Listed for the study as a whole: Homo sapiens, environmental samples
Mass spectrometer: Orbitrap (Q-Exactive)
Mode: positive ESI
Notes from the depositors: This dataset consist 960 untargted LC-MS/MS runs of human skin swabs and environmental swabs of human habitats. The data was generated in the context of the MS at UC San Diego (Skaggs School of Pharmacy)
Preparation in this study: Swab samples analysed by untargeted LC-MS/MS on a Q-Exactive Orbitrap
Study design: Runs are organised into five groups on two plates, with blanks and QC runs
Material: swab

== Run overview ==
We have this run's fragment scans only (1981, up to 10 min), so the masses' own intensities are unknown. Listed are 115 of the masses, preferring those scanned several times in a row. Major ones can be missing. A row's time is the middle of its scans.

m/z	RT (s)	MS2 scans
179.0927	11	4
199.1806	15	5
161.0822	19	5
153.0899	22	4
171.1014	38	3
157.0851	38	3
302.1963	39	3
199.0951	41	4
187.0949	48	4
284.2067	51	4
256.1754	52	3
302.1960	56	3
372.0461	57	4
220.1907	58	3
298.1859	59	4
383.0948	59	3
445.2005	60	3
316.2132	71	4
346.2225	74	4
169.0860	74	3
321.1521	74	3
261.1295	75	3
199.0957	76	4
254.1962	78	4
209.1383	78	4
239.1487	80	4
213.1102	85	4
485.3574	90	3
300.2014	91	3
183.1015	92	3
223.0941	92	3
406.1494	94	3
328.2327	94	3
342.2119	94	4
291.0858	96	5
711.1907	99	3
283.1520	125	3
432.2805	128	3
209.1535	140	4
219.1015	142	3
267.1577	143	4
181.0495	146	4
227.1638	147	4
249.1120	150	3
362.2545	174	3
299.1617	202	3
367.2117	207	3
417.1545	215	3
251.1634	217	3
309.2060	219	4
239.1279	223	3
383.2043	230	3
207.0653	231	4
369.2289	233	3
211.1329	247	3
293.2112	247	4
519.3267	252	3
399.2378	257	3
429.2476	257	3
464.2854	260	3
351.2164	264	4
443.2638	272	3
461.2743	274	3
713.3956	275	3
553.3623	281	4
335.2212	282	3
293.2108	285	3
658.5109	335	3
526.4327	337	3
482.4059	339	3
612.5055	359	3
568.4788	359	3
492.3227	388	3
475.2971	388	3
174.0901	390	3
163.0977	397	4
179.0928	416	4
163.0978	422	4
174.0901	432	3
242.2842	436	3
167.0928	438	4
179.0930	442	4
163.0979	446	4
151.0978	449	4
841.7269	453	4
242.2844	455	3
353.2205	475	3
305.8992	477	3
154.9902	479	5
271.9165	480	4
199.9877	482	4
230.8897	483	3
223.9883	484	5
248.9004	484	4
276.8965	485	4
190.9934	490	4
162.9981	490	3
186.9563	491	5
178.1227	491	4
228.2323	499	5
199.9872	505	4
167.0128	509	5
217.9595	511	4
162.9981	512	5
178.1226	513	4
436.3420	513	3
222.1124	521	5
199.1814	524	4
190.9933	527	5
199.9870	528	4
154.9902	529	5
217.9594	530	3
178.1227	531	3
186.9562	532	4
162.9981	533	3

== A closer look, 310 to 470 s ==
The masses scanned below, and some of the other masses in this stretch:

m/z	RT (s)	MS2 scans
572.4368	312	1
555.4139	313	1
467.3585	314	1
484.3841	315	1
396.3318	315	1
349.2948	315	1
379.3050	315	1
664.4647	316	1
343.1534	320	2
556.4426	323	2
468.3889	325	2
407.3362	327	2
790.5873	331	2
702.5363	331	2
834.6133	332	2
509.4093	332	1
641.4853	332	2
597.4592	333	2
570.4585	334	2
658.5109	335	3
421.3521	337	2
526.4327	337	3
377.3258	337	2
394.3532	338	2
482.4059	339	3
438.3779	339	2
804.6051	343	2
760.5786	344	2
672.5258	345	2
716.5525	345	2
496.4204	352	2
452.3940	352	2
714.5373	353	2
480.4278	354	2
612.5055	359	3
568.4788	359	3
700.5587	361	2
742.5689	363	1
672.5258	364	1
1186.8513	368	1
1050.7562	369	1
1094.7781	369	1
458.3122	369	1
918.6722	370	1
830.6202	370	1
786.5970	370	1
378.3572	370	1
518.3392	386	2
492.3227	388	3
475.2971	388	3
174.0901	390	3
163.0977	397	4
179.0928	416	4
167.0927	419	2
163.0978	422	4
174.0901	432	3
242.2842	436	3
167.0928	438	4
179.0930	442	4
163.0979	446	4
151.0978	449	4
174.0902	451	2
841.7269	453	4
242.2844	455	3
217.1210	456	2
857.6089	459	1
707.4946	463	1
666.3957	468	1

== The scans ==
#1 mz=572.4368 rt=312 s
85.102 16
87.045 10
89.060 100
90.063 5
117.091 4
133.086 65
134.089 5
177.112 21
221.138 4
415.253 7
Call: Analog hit: Polidocanol | CCCCCCCCCCCCOCCOCCOCCOCCOCCOCCOCCOCCOCCO | [M+NH4]+ | delta -28.0313 | -C2H4. Likely C28H58O10, observed as [M+NH4]+. Suggests C2H4 fewer (chain two carbons shorter). The link is tentative.
Assigned peaks:
85.102 C6H13+
87.045 C4H7O2+
89.060 C4H9O2+
117.091 C6H13O2+
221.138 C10H21O5+
415.253 C18H39O10+

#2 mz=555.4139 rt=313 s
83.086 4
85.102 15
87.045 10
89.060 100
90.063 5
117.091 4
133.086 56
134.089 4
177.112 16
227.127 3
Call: Ion formula C28H59O10+; adduct and structure open. Confidence 1.00. Likely class: Organooxygen compounds.
Assigned peaks:
85.102 C6H13+
87.045 C4H7O2+
89.060 C4H9O2+

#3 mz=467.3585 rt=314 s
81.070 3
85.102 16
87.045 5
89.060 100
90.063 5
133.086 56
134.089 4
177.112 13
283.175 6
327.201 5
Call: Ion C24H51O8+, likely [M+H]+ of C24H50O8; structure open. Confidence 0.99. Likely class: Organooxygen compounds.
Assigned peaks:
85.102 C6H13+
87.045 C4H7O2+
89.060 C4H9O2+
283.175 C12H27O7+
327.201 C14H31O8+
Candidates for C24H50O8 [M+H]+, with the chance of each:
CCCCCCCCCCOCCOCCOCCOCCOCCOCCOCCO (0.47)
not listed (0.53)

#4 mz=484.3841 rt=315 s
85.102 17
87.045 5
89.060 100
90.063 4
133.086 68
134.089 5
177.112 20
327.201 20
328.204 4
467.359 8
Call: Appears at about the same time as scan 3, and together they fit one molecule, C24H50O8, as [M+H]+ there and [M+NH4]+ here. [M+NH4]+ of C24H50O8; a weak lead is CCCCCCCCCCOCCOCCOCCOCCOCCOCCOCCO or something close to it. Confidence 0.50. Likely class: Organooxygen compounds.
Assigned peaks:
85.102 C6H13+
87.045 C4H7O2+
89.060 C4H9O2+
327.201 C14H31O8+
467.359 C24H51O8+

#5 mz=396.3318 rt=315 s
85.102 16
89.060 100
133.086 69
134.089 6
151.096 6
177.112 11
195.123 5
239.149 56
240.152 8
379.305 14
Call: Ion C20H46NO6+, likely [M+NH4]+ of C20H42O6; structure open. Confidence 0.95. Likely class: Organooxygen compounds.
Assigned peaks:
85.102 C6H13+
89.060 C4H9O2+
151.096 C6H15O4+
195.123 C8H19O5+
239.149 C10H23O6+
379.305 C20H43O6+
Candidates for C20H42O6 [M+NH4]+, with the chance of each:
2-[2-[2-[2-(2-decoxyethoxy)ethoxy]ethoxy]ethoxy]ethanol, CCCCCCCCCCOCCOCCOCCOCCOCCO (0.52)
CCCCC(C)CCCCOCCOCCOCCOCCOCCO (0.06)
CCCCCCC(C)CCOCCOCCOCCOCCOCCO (0.05)
CC(C)CCCCCCCOCCOCCOCCOCCOCCO (0.04)
CCCCCC(C)CCCOCCOCCOCCOCCOCCO (0.04)
not listed (0.29)

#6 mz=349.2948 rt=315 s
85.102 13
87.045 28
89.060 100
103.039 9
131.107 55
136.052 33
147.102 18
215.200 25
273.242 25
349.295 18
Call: Ion C19H41O5+, likely [M+H]+ of C19H40O5; structure open. Confidence 0.99.
Assigned peaks:
85.102 C6H13+
87.045 C4H7O2+
103.039 C4H7O3+
131.107 C7H15O2+
147.102 C7H15O3+
215.200 C13H27O2+
273.242 C16H33O3+
349.295 C19H41O5+ precursor

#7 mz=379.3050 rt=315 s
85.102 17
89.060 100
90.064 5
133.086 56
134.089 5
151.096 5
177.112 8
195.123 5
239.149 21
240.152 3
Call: Elutes with scan 5, and together they fit one molecule, C20H42O6, as [M+NH4]+ there and [M+H]+ here. [M+H]+ of C20H42O6; a weak lead is 2-[2-[2-[2-(2-decoxyethoxy)ethoxy]ethoxy]ethoxy]ethanol, CCCCCCCCCCOCCOCCOCCOCCOCCO or something close to it. Confidence 0.63. Likely class: Organooxygen compounds.
Assigned peaks:
85.102 C6H13+
89.060 C4H9O2+
151.096 C6H15O4+
195.123 C8H19O5+
239.149 C10H23O6+

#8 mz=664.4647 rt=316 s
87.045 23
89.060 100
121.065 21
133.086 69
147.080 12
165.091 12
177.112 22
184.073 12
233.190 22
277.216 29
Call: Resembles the [M+NH4]+ spectrum of Nonoxynol-9 (CCCCCCCCCc1ccc(OCCOCCOCCOCCOCCOCCOCCOCCOCCO)cc1, m/z 634.4525); the precursor differs by +CH2O. That gives C34H62O11 ([M+NH4]+). The link is tentative.
Assigned peaks:
87.045 C4H7O2+
89.060 C4H9O2+
121.065 C8H9O+
147.080 C10H11O+
165.091 C10H13O2+
277.216 C18H29O2+

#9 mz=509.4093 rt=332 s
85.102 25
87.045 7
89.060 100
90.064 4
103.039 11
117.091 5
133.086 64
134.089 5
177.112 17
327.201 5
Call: Low-mass fragments fit 103.039 C4H7O3+, 89.060 C4H9O2+, 87.045 C4H7O2+, 85.102 C6H13+. Possible markers: 89.060 (polyethylene glycol unit). No formula scored well. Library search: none.

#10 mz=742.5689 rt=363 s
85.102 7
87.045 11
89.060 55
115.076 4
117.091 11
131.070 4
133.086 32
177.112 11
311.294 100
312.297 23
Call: [M+NH4]+ of C38H76O12; a weak lead is CCCCCCCCCCCCCCCCCC(=O)OCCOCCOCCOCCOCCOCCOCCOCCOCCOCCO or something close to it. Confidence 0.65. Likely class: Fatty Acyls.
Assigned peaks:
85.102 C6H13+
87.045 C4H7O2+
89.060 C4H9O2+
117.091 C6H13O2+
131.070 C6H11O3+
311.294 C20H39O2+

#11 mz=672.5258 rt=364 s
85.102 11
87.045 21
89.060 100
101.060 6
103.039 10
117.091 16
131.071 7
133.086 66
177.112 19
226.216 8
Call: Ion C34H74NO11+, likely [M+NH4]+ of C34H70O11; structure open. Confidence 0.87. Likely class: Organooxygen compounds.
Assigned peaks:
85.102 C6H13+
87.045 C4H7O2+
89.060 C4H9O2+
101.060 C5H9O2+
103.039 C4H7O3+
117.091 C6H13O2+
131.071 C6H11O3+
226.216 C14H28NO+
Candidates for C34H70O11 [M+NH4]+, with the chance of each:
CCCCCCCCCCCCCCOCCOCCOCCOCCOCCOCCOCCOCCOCCOCCO (0.28)
CCCCCCCCCCCCC(C)OCCOCCOCCOCCOCCOCCOCCOCCOCCOCCO (in silico) (0.05)
not listed (0.67)

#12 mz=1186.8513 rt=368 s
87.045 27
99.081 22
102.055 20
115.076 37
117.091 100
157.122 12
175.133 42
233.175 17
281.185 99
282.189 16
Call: Tentative composition C62H112N11O11+. Confidence 0.58.
Assigned peaks:
87.045 C4H7O2+
99.081 C6H11O+
102.055 C4H8NO2+
115.076 C6H11O2+
117.091 C6H13O2+
157.122 C9H17O2+
175.133 C9H19O3+
233.175 C12H25O4+
Candidates, with the chance of each:
Cyclosporin F, CC=CCC(C)CC1C(O)=NC(CC)C(=O)N(C)CC(=O)N(C)C(CC(C)C)C(O)=NC(C(C)C)C(=O)N(C)C(CC(C)C)C(O)=NC(C)C(O)=NC(C)C(=O)N(C)C(CC(C)C)C(=O)N(C)C(CC(C)C)C(=O)N(C)C(C(C)C)C(=O)N1C as [M+H]+ (0.09)
Dihydrocyclosporin A, CCCCC(C)C(O)C1C(=O)NC(CC)C(=O)N(C)CC(=O)N(C)C(CC(C)C)C(=O)NC(C(C)C)C(=O)N(C)C(CC(C)C)C(=O)NC(C)C(=O)NC(C)C(=O)N(C)C(CC(C)C)C(=O)N(C)C(CC(C)C)C(=O)N(C)C(C(C)C)C(=O)N1C as [M+H-H2O]+ (0.04)
not listed (0.87)

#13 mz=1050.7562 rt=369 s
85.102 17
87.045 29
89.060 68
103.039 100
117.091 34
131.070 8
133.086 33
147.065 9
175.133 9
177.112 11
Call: Tentative composition C52H108NO19+. This scan alone may not settle the call. Confidence 0.66.
Assigned peaks:
85.102 C6H13+
87.045 C4H7O2+
89.060 C4H9O2+
103.039 C4H7O3+
117.091 C6H13O2+
131.070 C6H11O3+
147.065 C6H11O4+
175.133 C9H19O3+
Candidates for C52H104O19 [M+NH4]+, with the chance of each:
CCCCCCCCCCCCCCCCCC(=O)OCCOCCOCCOCCOCCOCCOCCOCCOCCOCCOCCOCCOCCOCCOCCOCCOCCO (in silico) (0.12)
not listed (0.88)

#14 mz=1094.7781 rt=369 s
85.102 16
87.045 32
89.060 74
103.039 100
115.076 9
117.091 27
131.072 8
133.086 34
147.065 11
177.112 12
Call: Ion C54H112NO20+, likely [M+NH4]+ of C54H108O20; structure open. This scan alone may not settle the call. Confidence 0.74.
Assigned peaks:
85.102 C6H13+
87.045 C4H7O2+
89.060 C4H9O2+
103.039 C4H7O3+
115.076 C6H11O2+
117.091 C6H13O2+
147.065 C6H11O4+
Candidates for C54H108O20 [M+NH4]+, with the chance of each:
CCCCCCCCCCCCCCCCCC(=O)OCCOCCOCCOCCOCCOCCOCCOCCOCCOCCOCCOCCOCCOCCOCCOCCOCCOCCO (in silico) (0.16)
not listed (0.84)

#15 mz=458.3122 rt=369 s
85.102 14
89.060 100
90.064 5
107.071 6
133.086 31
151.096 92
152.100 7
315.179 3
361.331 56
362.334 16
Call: Likely 2-[2-(2-pentadecoxyethoxy)ethoxy]ethyl hydrogen sulfate, CCCCCCCCCCCCCCCOCCOCCOCCOS(=O)(=O)O or a close isomer (C21H44O7S, [M+NH4]+). Confidence 0.71. Likely class: Organic sulfuric acids and derivatives.
Assigned peaks:
85.102 C6H13+
89.060 C4H9O2+
107.071 C4H11O3+
151.096 C6H15O4+
361.331 C21H45O4+

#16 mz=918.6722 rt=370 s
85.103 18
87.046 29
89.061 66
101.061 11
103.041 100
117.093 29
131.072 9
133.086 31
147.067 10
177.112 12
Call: Tentative composition C46H96NO16+. This scan alone may not settle the call.

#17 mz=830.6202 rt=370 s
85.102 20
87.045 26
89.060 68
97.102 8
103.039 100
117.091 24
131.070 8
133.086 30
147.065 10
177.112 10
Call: [M+NH4]+ of C42H84O14; a weak lead is CCCCCCCCCCCCCCCCCCOCCOCCOCCOCCOCCOCCOCCOCCOCCOCCOCCOCC(=O)O or something close to it. Confidence 0.51. Likely class: Carboxylic acids and derivatives.
Assigned peaks:
85.102 C6H13+
87.045 C4H7O2+
89.060 C4H9O2+
97.102 C7H13+
103.039 C4H7O3+
117.091 C6H13O2+
131.070 C6H11O3+
147.065 C6H11O4+
Candidates for C42H84O14 [M+NH4]+, with the chance of each:
CCCCCCCCCCCCCCCCCCOCCOCCOCCOCCOCCOCCOCCOCCOCCOCCOCCOCC(=O)O (0.41)
not listed (0.59)

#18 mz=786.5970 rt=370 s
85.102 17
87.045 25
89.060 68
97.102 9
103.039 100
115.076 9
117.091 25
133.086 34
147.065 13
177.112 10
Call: [M+NH4]+ of C40H80O13; a weak lead is CCCCCCCCCCCCCCCCCCOCCOCCOCCOCCOCCOCCOCCOCCOCCOCCOCC(=O)O or something close to it. This scan alone may not settle the call. Confidence 0.56.
Assigned peaks:
85.102 C6H13+
87.045 C4H7O2+
89.060 C4H9O2+
97.102 C7H13+
103.039 C4H7O3+
115.076 C6H11O2+
117.091 C6H13O2+
147.065 C6H11O4+

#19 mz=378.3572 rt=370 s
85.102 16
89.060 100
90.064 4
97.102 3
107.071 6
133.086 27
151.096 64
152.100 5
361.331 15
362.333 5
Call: [M+NH4]+ of C21H44O4; a weak lead is 2-[2-(2-pentadecoxyethoxy)ethoxy]ethanol, CCCCCCCCCCCCCCCOCCOCCOCCO or something close to it. Confidence 0.66. Likely class: Organooxygen compounds.
Assigned peaks:
85.102 C6H13+
107.071 C4H11O3+
151.096 C6H15O4+
361.331 C21H45O4+

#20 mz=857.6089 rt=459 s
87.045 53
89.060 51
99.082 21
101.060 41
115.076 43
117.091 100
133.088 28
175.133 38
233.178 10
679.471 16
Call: Low-mass fragments fit 101.060 C5H9O2+, 89.060 C4H9O2+, 87.045 C4H7O2+. Possible markers: 89.060 (polyethylene glycol unit). No formula scored well. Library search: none.

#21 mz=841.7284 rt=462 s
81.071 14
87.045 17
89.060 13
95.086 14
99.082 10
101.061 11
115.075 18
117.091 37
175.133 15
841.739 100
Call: Low-mass fragments fit 117.091 C6H13O2+, 95.086 C7H11+, 89.060 C4H9O2+, 87.045 C4H7O2+, 81.071 C6H9+. Possible markers: 89.060 (polyethylene glycol unit). No formula scored well. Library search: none.

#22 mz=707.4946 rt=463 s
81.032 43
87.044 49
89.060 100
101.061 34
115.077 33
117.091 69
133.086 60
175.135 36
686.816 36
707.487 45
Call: Low-mass fragments fit 89.060 C4H9O2+, 87.044 C4H7O2+. Possible markers: 89.060 (polyethylene glycol unit). No formula scored well. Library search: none.

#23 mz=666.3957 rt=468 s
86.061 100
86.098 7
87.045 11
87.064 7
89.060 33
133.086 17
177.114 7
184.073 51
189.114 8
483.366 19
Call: Low-mass fragments fit 89.060 C4H9O2+, 87.045 C4H7O2+, 86.061 C4H8NO+. Possible markers: 89.060 (polyethylene glycol unit). Ranked ion formulas (unconfirmed): C32H61NO11P+, score 0.30. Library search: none.

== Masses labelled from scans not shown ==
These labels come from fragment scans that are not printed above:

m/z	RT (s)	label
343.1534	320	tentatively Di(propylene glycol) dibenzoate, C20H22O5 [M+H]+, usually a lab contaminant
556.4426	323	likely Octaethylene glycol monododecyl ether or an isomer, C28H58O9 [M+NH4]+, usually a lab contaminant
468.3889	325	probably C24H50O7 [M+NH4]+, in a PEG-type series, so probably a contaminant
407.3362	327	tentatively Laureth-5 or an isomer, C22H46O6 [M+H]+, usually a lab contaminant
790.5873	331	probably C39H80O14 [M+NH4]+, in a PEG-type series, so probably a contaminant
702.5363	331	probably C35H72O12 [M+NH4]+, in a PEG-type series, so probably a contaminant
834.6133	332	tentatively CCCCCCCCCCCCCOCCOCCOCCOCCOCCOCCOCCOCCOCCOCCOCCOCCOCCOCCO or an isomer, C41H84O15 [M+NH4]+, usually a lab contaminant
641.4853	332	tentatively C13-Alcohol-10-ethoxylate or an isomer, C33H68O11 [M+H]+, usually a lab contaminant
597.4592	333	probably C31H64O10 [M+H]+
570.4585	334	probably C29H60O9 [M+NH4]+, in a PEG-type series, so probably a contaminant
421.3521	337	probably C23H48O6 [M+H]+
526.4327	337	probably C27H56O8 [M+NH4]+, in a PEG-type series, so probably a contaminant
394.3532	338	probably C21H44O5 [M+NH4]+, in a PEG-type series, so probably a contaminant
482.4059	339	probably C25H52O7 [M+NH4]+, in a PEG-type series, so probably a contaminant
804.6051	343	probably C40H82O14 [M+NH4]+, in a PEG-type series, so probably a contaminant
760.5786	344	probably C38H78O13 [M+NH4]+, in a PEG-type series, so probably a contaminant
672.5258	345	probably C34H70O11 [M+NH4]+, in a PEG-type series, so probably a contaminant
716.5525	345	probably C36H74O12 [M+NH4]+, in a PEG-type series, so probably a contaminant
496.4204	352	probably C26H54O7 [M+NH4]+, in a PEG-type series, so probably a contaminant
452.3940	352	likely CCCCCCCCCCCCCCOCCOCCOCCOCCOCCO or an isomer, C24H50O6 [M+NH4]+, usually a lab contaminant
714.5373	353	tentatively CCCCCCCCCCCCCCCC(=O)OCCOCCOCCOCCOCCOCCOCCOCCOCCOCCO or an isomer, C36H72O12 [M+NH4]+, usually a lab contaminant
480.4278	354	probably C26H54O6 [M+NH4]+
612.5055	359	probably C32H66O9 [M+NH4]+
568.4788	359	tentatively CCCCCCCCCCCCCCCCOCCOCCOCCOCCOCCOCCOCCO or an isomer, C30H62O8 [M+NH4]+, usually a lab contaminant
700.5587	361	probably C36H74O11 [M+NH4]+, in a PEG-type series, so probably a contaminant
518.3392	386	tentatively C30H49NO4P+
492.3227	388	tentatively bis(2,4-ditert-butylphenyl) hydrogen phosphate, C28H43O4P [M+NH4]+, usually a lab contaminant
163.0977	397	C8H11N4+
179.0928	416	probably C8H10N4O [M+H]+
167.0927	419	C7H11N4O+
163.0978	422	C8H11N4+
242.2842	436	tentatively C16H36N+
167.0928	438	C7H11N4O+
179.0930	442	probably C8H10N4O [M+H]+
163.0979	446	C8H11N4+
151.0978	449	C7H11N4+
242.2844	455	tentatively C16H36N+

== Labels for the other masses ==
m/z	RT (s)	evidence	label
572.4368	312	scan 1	probably C28H58O10 [M+NH4]+, in a PEG-type series, so probably a contaminant
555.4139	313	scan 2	C28H59O10+
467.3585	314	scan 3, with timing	probably [M+H]+ of the molecule that gives 484.3841 (tentatively CCCCCCCCCCOCCOCCOCCOCCOCCOCCOCCO or an isomer), usually a lab contaminant
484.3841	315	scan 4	tentatively CCCCCCCCCCOCCOCCOCCOCCOCCOCCOCCO or an isomer, C24H50O8 [M+NH4]+, usually a lab contaminant
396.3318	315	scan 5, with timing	probably [M+NH4]+ of the molecule that gives 379.3050 (C20H42O6), usually a lab contaminant
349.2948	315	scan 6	probably C19H40O5 [M+H]+
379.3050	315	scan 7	tentatively 2-[2-[2-[2-(2-decoxyethoxy)ethoxy]ethoxy]ethoxy]ethanol or an isomer, C20H42O6 [M+H]+, usually a lab contaminant
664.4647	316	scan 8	probably C34H62O11 [M+NH4]+
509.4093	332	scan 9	unassigned
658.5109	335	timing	probably [M+NH4]+ of the molecule that gives 641.4853 (tentatively C13-Alcohol-10-ethoxylate or an isomer), usually a lab contaminant
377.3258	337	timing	probably [M+H]+ of the molecule that gives 394.3532 (C21H44O5), in a PEG-type series, so probably a contaminant
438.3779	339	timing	probably [M+NH4]+ of the molecule that gives 421.3521 (C23H48O6)
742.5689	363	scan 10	tentatively CCCCCCCCCCCCCCCCCC(=O)OCCOCCOCCOCCOCCOCCOCCOCCOCCOCCO or an isomer, C38H76O12 [M+NH4]+, usually a lab contaminant
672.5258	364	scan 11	probably C34H70O11 [M+NH4]+, in a PEG-type series, so probably a contaminant
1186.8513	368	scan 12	tentatively C62H112N11O11+
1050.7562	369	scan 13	tentatively C52H108NO19+
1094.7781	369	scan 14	probably C54H108O20 [M+NH4]+
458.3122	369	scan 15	likely 2-[2-(2-pentadecoxyethoxy)ethoxy]ethyl hydrogen sulfate or an isomer, C21H44O7S [M+NH4]+, usually a lab contaminant
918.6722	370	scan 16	tentatively C46H96NO16+
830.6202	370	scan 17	tentatively CCCCCCCCCCCCCCCCCCOCCOCCOCCOCCOCCOCCOCCOCCOCCOCCOCCOCC(=O)O or an isomer, C42H84O14 [M+NH4]+, usually a lab contaminant
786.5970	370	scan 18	tentatively CCCCCCCCCCCCCCCCCCOCCOCCOCCOCCOCCOCCOCCOCCOCCOCCOCC(=O)O or an isomer, C40H80O13 [M+NH4]+, usually a lab contaminant
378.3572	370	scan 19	tentatively 2-[2-(2-pentadecoxyethoxy)ethoxy]ethanol or an isomer, C21H44O4 [M+NH4]+, usually a lab contaminant
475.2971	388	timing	probably [M+H]+ of the molecule that gives 492.3227 (C28H43O4P), usually a lab contaminant
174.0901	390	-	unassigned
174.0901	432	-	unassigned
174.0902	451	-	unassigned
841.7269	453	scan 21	unassigned
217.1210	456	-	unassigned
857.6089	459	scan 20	unassigned
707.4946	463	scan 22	unassigned
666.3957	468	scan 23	unassigned

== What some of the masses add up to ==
- At 315 s, 2 masses probably come from one molecule, tentatively CCCCCCCCCCOCCOCCOCCOCCOCCOCCOCCO or an isomer (C24H50O8), usually a lab contaminant: 484.3841 [M+NH4]+ and 467.3585 [M+H]+.
- At 315 s, 2 masses probably come from one molecule, tentatively 2-[2-[2-[2-(2-decoxyethoxy)ethoxy]ethoxy]ethoxy]ethanol or an isomer (C20H42O6), usually a lab contaminant: 379.3050 [M+H]+ and 396.3318 [M+NH4]+.
- At 332 s, 2 masses probably come from one molecule, tentatively C13-Alcohol-10-ethoxylate or an isomer (C33H68O11), usually a lab contaminant: 641.4853 [M+H]+ and 658.5109 [M+NH4]+.
- At 337 s, 2 masses probably come from one molecule, C23H48O6: 421.3521 [M+H]+ and 438.3779 [M+NH4]+.
- At 338 s, 2 masses probably come from one molecule, C21H44O5, in a PEG-type series, so probably a contaminant: 394.3532 [M+NH4]+ and 377.3258 [M+H]+.
- At 388 s, 2 masses probably come from one molecule, tentatively bis(2,4-ditert-butylphenyl) hydrogen phosphate (C28H43O4P), usually a lab contaminant: 492.3227 [M+NH4]+ and 475.2971 [M+H]+.